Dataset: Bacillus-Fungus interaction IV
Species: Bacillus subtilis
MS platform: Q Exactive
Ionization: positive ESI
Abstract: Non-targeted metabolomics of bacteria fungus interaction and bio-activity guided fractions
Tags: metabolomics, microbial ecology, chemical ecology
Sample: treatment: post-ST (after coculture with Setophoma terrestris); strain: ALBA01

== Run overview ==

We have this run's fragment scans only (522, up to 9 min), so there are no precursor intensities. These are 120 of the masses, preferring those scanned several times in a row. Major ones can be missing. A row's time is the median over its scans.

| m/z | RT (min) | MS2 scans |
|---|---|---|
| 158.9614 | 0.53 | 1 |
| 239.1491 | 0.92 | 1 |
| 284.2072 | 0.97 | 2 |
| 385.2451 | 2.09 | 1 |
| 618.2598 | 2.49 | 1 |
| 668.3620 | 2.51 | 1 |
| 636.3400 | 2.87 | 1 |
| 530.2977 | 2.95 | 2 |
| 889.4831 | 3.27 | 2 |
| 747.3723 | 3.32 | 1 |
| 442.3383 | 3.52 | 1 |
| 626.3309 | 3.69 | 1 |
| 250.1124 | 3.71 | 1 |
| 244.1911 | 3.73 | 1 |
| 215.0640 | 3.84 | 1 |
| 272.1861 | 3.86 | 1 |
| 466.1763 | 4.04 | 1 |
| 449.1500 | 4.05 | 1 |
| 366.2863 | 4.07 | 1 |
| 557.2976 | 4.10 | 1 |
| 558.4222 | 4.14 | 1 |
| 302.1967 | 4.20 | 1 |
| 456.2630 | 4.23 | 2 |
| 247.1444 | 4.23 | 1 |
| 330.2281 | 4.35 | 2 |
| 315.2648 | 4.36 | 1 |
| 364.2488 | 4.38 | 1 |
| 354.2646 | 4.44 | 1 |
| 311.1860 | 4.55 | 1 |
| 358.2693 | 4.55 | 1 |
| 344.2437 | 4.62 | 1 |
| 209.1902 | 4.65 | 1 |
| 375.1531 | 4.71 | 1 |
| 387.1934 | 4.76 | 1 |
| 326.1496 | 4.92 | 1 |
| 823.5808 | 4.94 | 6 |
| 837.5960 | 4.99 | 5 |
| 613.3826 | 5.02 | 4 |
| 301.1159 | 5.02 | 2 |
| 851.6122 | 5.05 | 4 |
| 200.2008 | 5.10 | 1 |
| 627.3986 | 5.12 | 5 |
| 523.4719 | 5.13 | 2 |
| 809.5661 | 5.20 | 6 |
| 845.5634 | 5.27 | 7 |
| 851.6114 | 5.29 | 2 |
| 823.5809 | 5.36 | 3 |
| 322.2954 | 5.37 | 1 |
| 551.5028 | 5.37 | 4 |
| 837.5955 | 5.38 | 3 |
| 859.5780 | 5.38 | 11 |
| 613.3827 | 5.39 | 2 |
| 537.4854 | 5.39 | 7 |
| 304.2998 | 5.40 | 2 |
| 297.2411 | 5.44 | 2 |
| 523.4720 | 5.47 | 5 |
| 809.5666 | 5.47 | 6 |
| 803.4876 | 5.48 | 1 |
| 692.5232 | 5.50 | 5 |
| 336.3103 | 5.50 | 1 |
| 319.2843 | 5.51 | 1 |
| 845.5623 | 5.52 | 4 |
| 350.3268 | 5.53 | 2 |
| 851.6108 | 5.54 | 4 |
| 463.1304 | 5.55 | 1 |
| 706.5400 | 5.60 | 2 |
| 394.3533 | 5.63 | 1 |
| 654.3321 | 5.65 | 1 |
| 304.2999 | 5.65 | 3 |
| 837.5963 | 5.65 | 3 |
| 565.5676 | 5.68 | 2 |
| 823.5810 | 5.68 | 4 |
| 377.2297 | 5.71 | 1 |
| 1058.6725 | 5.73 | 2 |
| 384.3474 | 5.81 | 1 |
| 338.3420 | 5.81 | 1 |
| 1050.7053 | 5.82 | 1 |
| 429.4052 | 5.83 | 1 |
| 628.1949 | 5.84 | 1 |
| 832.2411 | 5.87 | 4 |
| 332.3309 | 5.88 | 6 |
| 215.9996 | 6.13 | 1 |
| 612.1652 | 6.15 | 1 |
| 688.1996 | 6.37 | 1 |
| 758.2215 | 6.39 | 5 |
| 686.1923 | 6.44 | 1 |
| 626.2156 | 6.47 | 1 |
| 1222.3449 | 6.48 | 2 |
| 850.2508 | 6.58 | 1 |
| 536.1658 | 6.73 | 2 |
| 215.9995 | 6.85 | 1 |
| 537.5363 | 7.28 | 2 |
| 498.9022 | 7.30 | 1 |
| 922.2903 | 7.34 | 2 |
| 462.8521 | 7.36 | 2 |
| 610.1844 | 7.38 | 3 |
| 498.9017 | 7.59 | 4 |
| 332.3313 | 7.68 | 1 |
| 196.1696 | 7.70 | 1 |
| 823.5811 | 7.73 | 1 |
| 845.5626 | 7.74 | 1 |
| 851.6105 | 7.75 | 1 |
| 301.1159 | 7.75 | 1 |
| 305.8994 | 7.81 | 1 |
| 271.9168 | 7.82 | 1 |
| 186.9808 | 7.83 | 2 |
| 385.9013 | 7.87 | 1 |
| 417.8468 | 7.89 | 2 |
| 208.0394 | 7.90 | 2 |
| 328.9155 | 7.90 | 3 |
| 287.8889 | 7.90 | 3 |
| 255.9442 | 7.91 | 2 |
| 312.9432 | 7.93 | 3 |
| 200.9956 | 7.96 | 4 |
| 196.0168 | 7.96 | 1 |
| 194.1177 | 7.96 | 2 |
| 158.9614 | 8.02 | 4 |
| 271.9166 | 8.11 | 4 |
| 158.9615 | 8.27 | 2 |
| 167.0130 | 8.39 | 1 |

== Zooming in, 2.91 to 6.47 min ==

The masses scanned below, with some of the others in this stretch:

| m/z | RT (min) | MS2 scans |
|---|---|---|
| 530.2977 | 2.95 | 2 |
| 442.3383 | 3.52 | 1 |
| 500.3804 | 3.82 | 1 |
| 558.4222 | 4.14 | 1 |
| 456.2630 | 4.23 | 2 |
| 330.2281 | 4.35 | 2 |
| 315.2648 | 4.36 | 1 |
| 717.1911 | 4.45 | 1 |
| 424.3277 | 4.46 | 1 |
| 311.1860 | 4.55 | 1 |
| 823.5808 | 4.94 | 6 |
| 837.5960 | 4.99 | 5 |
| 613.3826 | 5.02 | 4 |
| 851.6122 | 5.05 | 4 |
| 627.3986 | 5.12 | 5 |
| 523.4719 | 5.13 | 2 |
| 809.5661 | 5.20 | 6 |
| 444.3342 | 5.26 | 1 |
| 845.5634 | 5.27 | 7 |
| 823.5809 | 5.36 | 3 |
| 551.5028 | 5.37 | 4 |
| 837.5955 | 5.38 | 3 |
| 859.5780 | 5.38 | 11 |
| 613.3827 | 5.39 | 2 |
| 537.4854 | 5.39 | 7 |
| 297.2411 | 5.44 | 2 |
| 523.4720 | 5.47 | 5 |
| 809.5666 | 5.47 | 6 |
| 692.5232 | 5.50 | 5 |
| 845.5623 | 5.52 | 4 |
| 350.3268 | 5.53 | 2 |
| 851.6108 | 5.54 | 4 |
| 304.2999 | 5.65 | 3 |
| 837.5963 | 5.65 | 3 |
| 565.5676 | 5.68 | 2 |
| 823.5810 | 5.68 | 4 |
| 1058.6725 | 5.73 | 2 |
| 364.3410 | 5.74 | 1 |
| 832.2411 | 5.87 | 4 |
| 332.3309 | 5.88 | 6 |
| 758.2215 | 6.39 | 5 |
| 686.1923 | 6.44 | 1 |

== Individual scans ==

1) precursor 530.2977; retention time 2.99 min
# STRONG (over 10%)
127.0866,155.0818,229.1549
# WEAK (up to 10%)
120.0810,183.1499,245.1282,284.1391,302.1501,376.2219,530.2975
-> Likely formula C27H39N5O6 ([M+H]+, ion C27H40N5O6+). Likely class: Polypeptides.
Chance of each structure for C27H39N5O6 [M+H]+: 0.49 CCC(C)C(NC(=O)C1CCCN1C(=O)C(Cc1ccccc1)NC(=O)C1CCCN1C(=O)CN)C(=O)O; 0.21 CC(C)CC(NC(=O)C1CCCN1C(=O)C(Cc1ccccc1)NC(=O)C1CCCN1C(=O)CN)C(=O)O; 0.30 something else
Assigned peaks: 530.2975: C27H40N5O6+ (precursor); 376.2219: C20H30N3O4+; 302.1501: C16H20N3O3+; 229.1549: C11H21N2O3+; 155.0818: C7H11N2O2+; 127.0866: C6H11N2O+; 120.0810: C8H10N+

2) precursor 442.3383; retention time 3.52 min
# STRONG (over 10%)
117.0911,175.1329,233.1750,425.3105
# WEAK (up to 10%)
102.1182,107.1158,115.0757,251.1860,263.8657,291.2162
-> [M+NH4]+ of C21H44O8, probably PPG (7), CC(O)COC(C)COC(C)COC(C)COC(C)COC(C)COC(C)CO.
Chance of each structure for C21H44O8 [M+NH4]+: 0.75 PPG (7), CC(O)COC(C)COC(C)COC(C)COC(C)COC(C)COC(C)CO; 0.04 CC(O)COCC(C)OCC(C)OCC(C)OCC(C)OCC(C)OCC(C)O; 0.21 something else
Assigned peaks: 425.3105: C21H45O8+ (loss of NH3); 251.1860: C12H27O5+; 233.1750: C12H25O4+; 175.1329: C9H19O3+; 117.0911: C6H13O2+; 115.0757: C6H11O2+

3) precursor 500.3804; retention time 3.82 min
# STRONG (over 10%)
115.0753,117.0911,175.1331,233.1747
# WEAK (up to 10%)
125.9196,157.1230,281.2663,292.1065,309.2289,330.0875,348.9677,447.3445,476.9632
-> [M+NH4]+ of C24H50O9, probably PPG (8), CC(O)COC(C)COC(C)COC(C)COC(C)COC(C)COC(C)COC(C)CO. Likely class: Organooxygen compounds.
Chance of each structure for C24H50O9 [M+NH4]+: 0.75 PPG (8), CC(O)COC(C)COC(C)COC(C)COC(C)COC(C)COC(C)COC(C)CO; 0.05 OCCCOCCCOCCCOCCCOCCCOCCCOCCCOCCCO; 0.04 CC(O)COC(C)COC(C)COC(C)COCC(C)OCC(C)OCC(C)OCC(C)O; 0.16 something else
Assigned peaks: 309.2289: C15H33O6+; 233.1747: C12H25O4+; 175.1331: C9H19O3+; 157.1230: C9H17O2+; 117.0911: C6H13O2+; 115.0753: C6H11O2+

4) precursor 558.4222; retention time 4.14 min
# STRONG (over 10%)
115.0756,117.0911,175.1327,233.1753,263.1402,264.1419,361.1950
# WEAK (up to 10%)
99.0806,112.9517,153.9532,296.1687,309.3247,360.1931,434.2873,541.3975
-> [M+NH4]+ of C27H56O10; best candidate, uncertain: PPG (9), CC(O)COC(C)COC(C)COC(C)COC(C)COC(C)COC(C)COC(C)COC(C)CO. Likely class: Organooxygen compounds.
Chance of each structure for C27H56O10 [M+NH4]+: 0.64 PPG (9), CC(O)COC(C)COC(C)COC(C)COC(C)COC(C)COC(C)COC(C)COC(C)CO; 0.36 something else
Assigned peaks: 541.3975: C27H57O10+ (loss of NH3); 233.1753: C12H25O4+; 175.1327: C9H19O3+; 117.0911: C6H13O2+; 115.0756: C6H11O2+; 99.0806: C6H11O+

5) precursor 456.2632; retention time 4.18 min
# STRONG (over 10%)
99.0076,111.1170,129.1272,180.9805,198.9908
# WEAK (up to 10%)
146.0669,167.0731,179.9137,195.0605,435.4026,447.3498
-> Likely formula C20H38O8S ([M+NH4]+, ion C20H42NO8S+). Likely class: Fatty Acyls.
Assigned peaks: 198.9908: C4H7O7S+; 180.9805: C4H5O6S+; 129.1272: C8H17O+; 111.1170: C8H15+; 99.0076: C4H3O3+

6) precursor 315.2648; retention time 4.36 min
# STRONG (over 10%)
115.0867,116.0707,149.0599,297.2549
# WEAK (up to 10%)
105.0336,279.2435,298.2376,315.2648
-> [M+H]+ of C17H34N2O3; a weak lead is Ornithine-C12:0, CCCCCCCCCCCC(=O)NC(CCCN)C(=O)O or something close to it. Likely class: Carboxylic acids and derivatives.
Assigned peaks: 315.2648: C17H35N2O3+ (precursor); 298.2376: C17H32NO3+ (loss of NH3); 297.2549: C17H33N2O2+ (loss of H2O); 279.2435: C17H31N2O+ (loss of 2 H2O); 149.0599: C9H9O2+; 116.0707: C5H10NO2+; 115.0867: C5H11N2O+; 105.0336: C7H5O+

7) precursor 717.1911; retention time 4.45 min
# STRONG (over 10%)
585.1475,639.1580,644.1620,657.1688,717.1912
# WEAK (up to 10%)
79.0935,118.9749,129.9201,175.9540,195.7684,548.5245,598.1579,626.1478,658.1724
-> Precursor loses C2H4O2 to 657.1688, C5H8O4 to 585.1475.

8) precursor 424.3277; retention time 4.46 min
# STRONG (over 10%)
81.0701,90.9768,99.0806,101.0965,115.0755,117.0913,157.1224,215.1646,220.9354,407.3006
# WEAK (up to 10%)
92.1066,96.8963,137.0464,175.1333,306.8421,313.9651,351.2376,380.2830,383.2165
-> [M+NH4]+ of C21H42O7; best candidate, uncertain: C=CCOCC(C)OCC(C)OCC(C)OCC(C)OCC(C)OCC(C)O.
Chance of each structure for C21H42O7 [M+NH4]+: 0.60 C=CCOCC(C)OCC(C)OCC(C)OCC(C)OCC(C)OCC(C)O; 0.40 something else
Assigned peaks: 407.3006: C21H43O7+ (loss of NH3); 351.2376: C17H35O7+ (loss of C4H11N); 215.1646: C12H23O3+; 175.1333: C9H19O3+; 157.1224: C9H17O2+; 117.0913: C6H13O2+; 115.0755: C6H11O2+; 101.0965: C6H13O+; 99.0806: C6H11O+; 81.0701: C6H9+

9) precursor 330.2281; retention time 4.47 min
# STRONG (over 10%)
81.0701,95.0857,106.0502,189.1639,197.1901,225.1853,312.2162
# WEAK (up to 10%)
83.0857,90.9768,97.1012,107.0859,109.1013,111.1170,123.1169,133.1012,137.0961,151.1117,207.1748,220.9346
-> Likely formula C17H31NO5 ([M+H]+, ion C17H32NO5+). Likely class: Carboxylic acids and derivatives.
Chance of each structure for C17H31NO5 [M+H]+: 0.14 CCCCCCCCCC(=O)CCCC(=O)NC(CO)C(=O)O (in silico); 0.86 something else
Assigned peaks: 312.2162: C17H30NO4+ (loss of H2O); 225.1853: C14H25O2+; 207.1748: C14H23O+; 197.1901: C13H25O+; 189.1639: C14H21+; 151.1117: C10H15O+; 133.1012: C10H13+; 123.1169: C9H15+; 111.1170: C8H15+; 109.1013: C8H13+; 106.0502: C3H8NO3+; 97.1012: C7H13+; 95.0857: C7H11+; 83.0857: C6H11+; 81.0701: C6H9+

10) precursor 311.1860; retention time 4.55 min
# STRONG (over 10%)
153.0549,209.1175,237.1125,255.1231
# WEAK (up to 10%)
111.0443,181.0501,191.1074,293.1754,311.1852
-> Likely formula C17H26O5 ([M+H]+, ion C17H27O5+).
Assigned peaks: 311.1852: C17H27O5+ (precursor); 293.1754: C17H25O4+ (loss of H2O); 255.1231: C13H19O5+ (loss of C4H8); 237.1125: C13H17O4+ (loss of C4H10O); 209.1175: C12H17O3+; 191.1074: C12H15O2+; 181.0501: C9H9O4+; 153.0549: C8H9O3+; 111.0443: C6H7O2+

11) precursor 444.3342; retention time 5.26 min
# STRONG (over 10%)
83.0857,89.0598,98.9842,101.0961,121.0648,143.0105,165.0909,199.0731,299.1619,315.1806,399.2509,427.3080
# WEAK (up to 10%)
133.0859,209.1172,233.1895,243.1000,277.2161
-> Likely formula C24H42O6 ([M+NH4]+, ion C24H46NO6+). Much of the strong signal is not assigned to this ion.

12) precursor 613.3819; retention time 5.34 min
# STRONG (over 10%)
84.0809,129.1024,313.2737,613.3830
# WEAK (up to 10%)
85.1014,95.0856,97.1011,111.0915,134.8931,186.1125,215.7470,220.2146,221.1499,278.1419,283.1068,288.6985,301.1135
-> Ranked ion formulas (unconfirmed): C30H53N4O9+ 0.13. Low-mass fragments fit 129.1024 C6H13N2O+, 84.0809 C5H10N+. Commonly read as 84.0809 (lysine or pipecolate immonium), though other structures fit.

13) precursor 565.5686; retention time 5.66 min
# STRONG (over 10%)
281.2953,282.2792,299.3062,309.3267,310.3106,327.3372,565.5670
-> [M+H]+ of C36H72N2O2; a weak lead is N-[2-(hexadecanoylamino)ethyl]octadecanamide, CCCCCCCCCCCCCCCCCC(=O)NCCNC(=O)CCCCCCCCCCCCCCC or something close to it. Likely class: Fatty Acyls.
Chance of each structure for C36H72N2O2 [M+H]+: 0.43 N-[2-(hexadecanoylamino)ethyl]octadecanamide, CCCCCCCCCCCCCCCCCC(=O)NCCNC(=O)CCCCCCCCCCCCCCC; 0.57 something else
Assigned peaks: 565.5670: C36H73N2O2+ (precursor); 327.3372: C20H43N2O+; 310.3106: C20H40NO+; 309.3267: C20H41N2+; 299.3062: C18H39N2O+; 282.2792: C18H36NO+; 281.2953: C18H37N2+

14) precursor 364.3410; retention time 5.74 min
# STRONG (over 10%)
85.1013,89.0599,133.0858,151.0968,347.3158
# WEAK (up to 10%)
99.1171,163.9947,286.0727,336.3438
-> [M+NH4]+ of C20H42O4; a weak lead is 2-[2-(2-tetradecoxyethoxy)ethoxy]ethanol, CCCCCCCCCCCCCCOCCOCCOCCO or something close to it. Likely class: Organooxygen compounds.
Assigned peaks: 347.3158: C20H43O4+ (loss of NH3); 151.0968: C6H15O4+; 99.1171: C7H15+; 85.1013: C6H13+

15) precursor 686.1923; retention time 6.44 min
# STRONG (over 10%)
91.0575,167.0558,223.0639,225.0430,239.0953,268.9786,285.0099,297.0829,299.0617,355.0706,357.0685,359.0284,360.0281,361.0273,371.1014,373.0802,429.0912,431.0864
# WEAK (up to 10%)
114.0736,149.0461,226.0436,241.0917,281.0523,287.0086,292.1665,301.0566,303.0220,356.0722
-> Likely siloxane background ion.

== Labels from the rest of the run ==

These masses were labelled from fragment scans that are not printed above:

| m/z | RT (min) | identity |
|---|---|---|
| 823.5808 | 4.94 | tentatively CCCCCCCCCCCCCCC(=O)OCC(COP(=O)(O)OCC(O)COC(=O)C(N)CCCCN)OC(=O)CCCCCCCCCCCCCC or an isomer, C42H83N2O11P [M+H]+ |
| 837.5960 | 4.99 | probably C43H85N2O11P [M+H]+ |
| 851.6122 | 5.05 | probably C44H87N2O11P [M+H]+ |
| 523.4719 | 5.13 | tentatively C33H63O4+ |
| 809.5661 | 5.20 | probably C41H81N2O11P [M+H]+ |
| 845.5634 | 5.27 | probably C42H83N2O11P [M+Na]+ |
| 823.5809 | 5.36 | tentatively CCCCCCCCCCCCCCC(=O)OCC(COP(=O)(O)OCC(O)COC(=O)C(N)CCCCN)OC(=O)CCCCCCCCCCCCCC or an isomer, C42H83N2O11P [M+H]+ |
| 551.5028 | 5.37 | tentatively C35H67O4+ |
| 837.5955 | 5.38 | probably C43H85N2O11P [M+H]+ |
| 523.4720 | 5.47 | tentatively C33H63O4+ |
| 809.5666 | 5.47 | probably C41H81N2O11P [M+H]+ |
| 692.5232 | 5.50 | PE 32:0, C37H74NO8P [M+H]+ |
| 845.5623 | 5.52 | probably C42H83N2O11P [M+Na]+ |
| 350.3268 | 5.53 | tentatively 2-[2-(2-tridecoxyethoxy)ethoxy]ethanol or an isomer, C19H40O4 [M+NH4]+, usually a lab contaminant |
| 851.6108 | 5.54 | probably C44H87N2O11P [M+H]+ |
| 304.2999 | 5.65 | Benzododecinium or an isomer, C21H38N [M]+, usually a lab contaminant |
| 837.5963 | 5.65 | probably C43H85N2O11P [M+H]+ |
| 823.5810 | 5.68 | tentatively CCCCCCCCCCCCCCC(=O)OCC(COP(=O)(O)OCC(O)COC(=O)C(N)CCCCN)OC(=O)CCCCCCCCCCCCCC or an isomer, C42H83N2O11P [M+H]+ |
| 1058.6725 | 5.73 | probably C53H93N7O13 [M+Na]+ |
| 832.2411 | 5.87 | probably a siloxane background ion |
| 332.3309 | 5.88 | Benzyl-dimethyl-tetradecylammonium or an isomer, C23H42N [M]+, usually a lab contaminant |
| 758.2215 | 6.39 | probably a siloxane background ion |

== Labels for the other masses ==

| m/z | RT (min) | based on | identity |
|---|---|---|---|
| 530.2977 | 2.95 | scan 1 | probably C27H39N5O6 [M+H]+ |
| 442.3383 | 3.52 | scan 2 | likely PPG (7), C21H44O8 [M+NH4]+, usually a lab contaminant |
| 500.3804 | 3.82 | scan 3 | likely PPG (8), C24H50O9 [M+NH4]+, usually a lab contaminant |
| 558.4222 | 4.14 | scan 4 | tentatively PPG (9), C27H56O10 [M+NH4]+, usually a lab contaminant |
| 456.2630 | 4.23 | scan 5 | probably C20H38O8S [M+NH4]+ |
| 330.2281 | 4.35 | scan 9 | probably C17H31NO5 [M+H]+ |
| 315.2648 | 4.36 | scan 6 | tentatively Ornithine-C12:0 or an isomer, C17H34N2O3 [M+H]+ |
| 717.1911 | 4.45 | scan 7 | unlabelled |
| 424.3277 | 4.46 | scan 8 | tentatively C=CCOCC(C)OCC(C)OCC(C)OCC(C)OCC(C)OCC(C)O, C21H42O7 [M+NH4]+, usually a lab contaminant |
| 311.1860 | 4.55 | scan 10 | probably C17H26O5 [M+H]+ |
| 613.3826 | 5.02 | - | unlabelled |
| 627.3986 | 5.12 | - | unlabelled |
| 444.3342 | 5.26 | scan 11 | probably C24H42O6 [M+NH4]+ (the spectrum may be mixed) |
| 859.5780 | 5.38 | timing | probably [M+Na]+ of the molecule that gives 837.5955 (C43H85N2O11P) |
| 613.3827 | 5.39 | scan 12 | unlabelled |
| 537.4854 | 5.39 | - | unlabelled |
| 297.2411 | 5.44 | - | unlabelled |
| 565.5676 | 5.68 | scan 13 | tentatively N-[2-(hexadecanoylamino)ethyl]octadecanamide or an isomer, C36H72N2O2 [M+H]+, usually a lab contaminant |
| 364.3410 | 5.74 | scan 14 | tentatively 2-[2-(2-tetradecoxyethoxy)ethoxy]ethanol or an isomer, C20H42O4 [M+NH4]+, usually a lab contaminant |
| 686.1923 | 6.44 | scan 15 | probably a siloxane background ion |

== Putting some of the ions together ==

- At 5.38 min, 2 masses probably come from one molecule, C43H85N2O11P: 837.5955 [M+H]+ and 859.5780 [M+Na]+.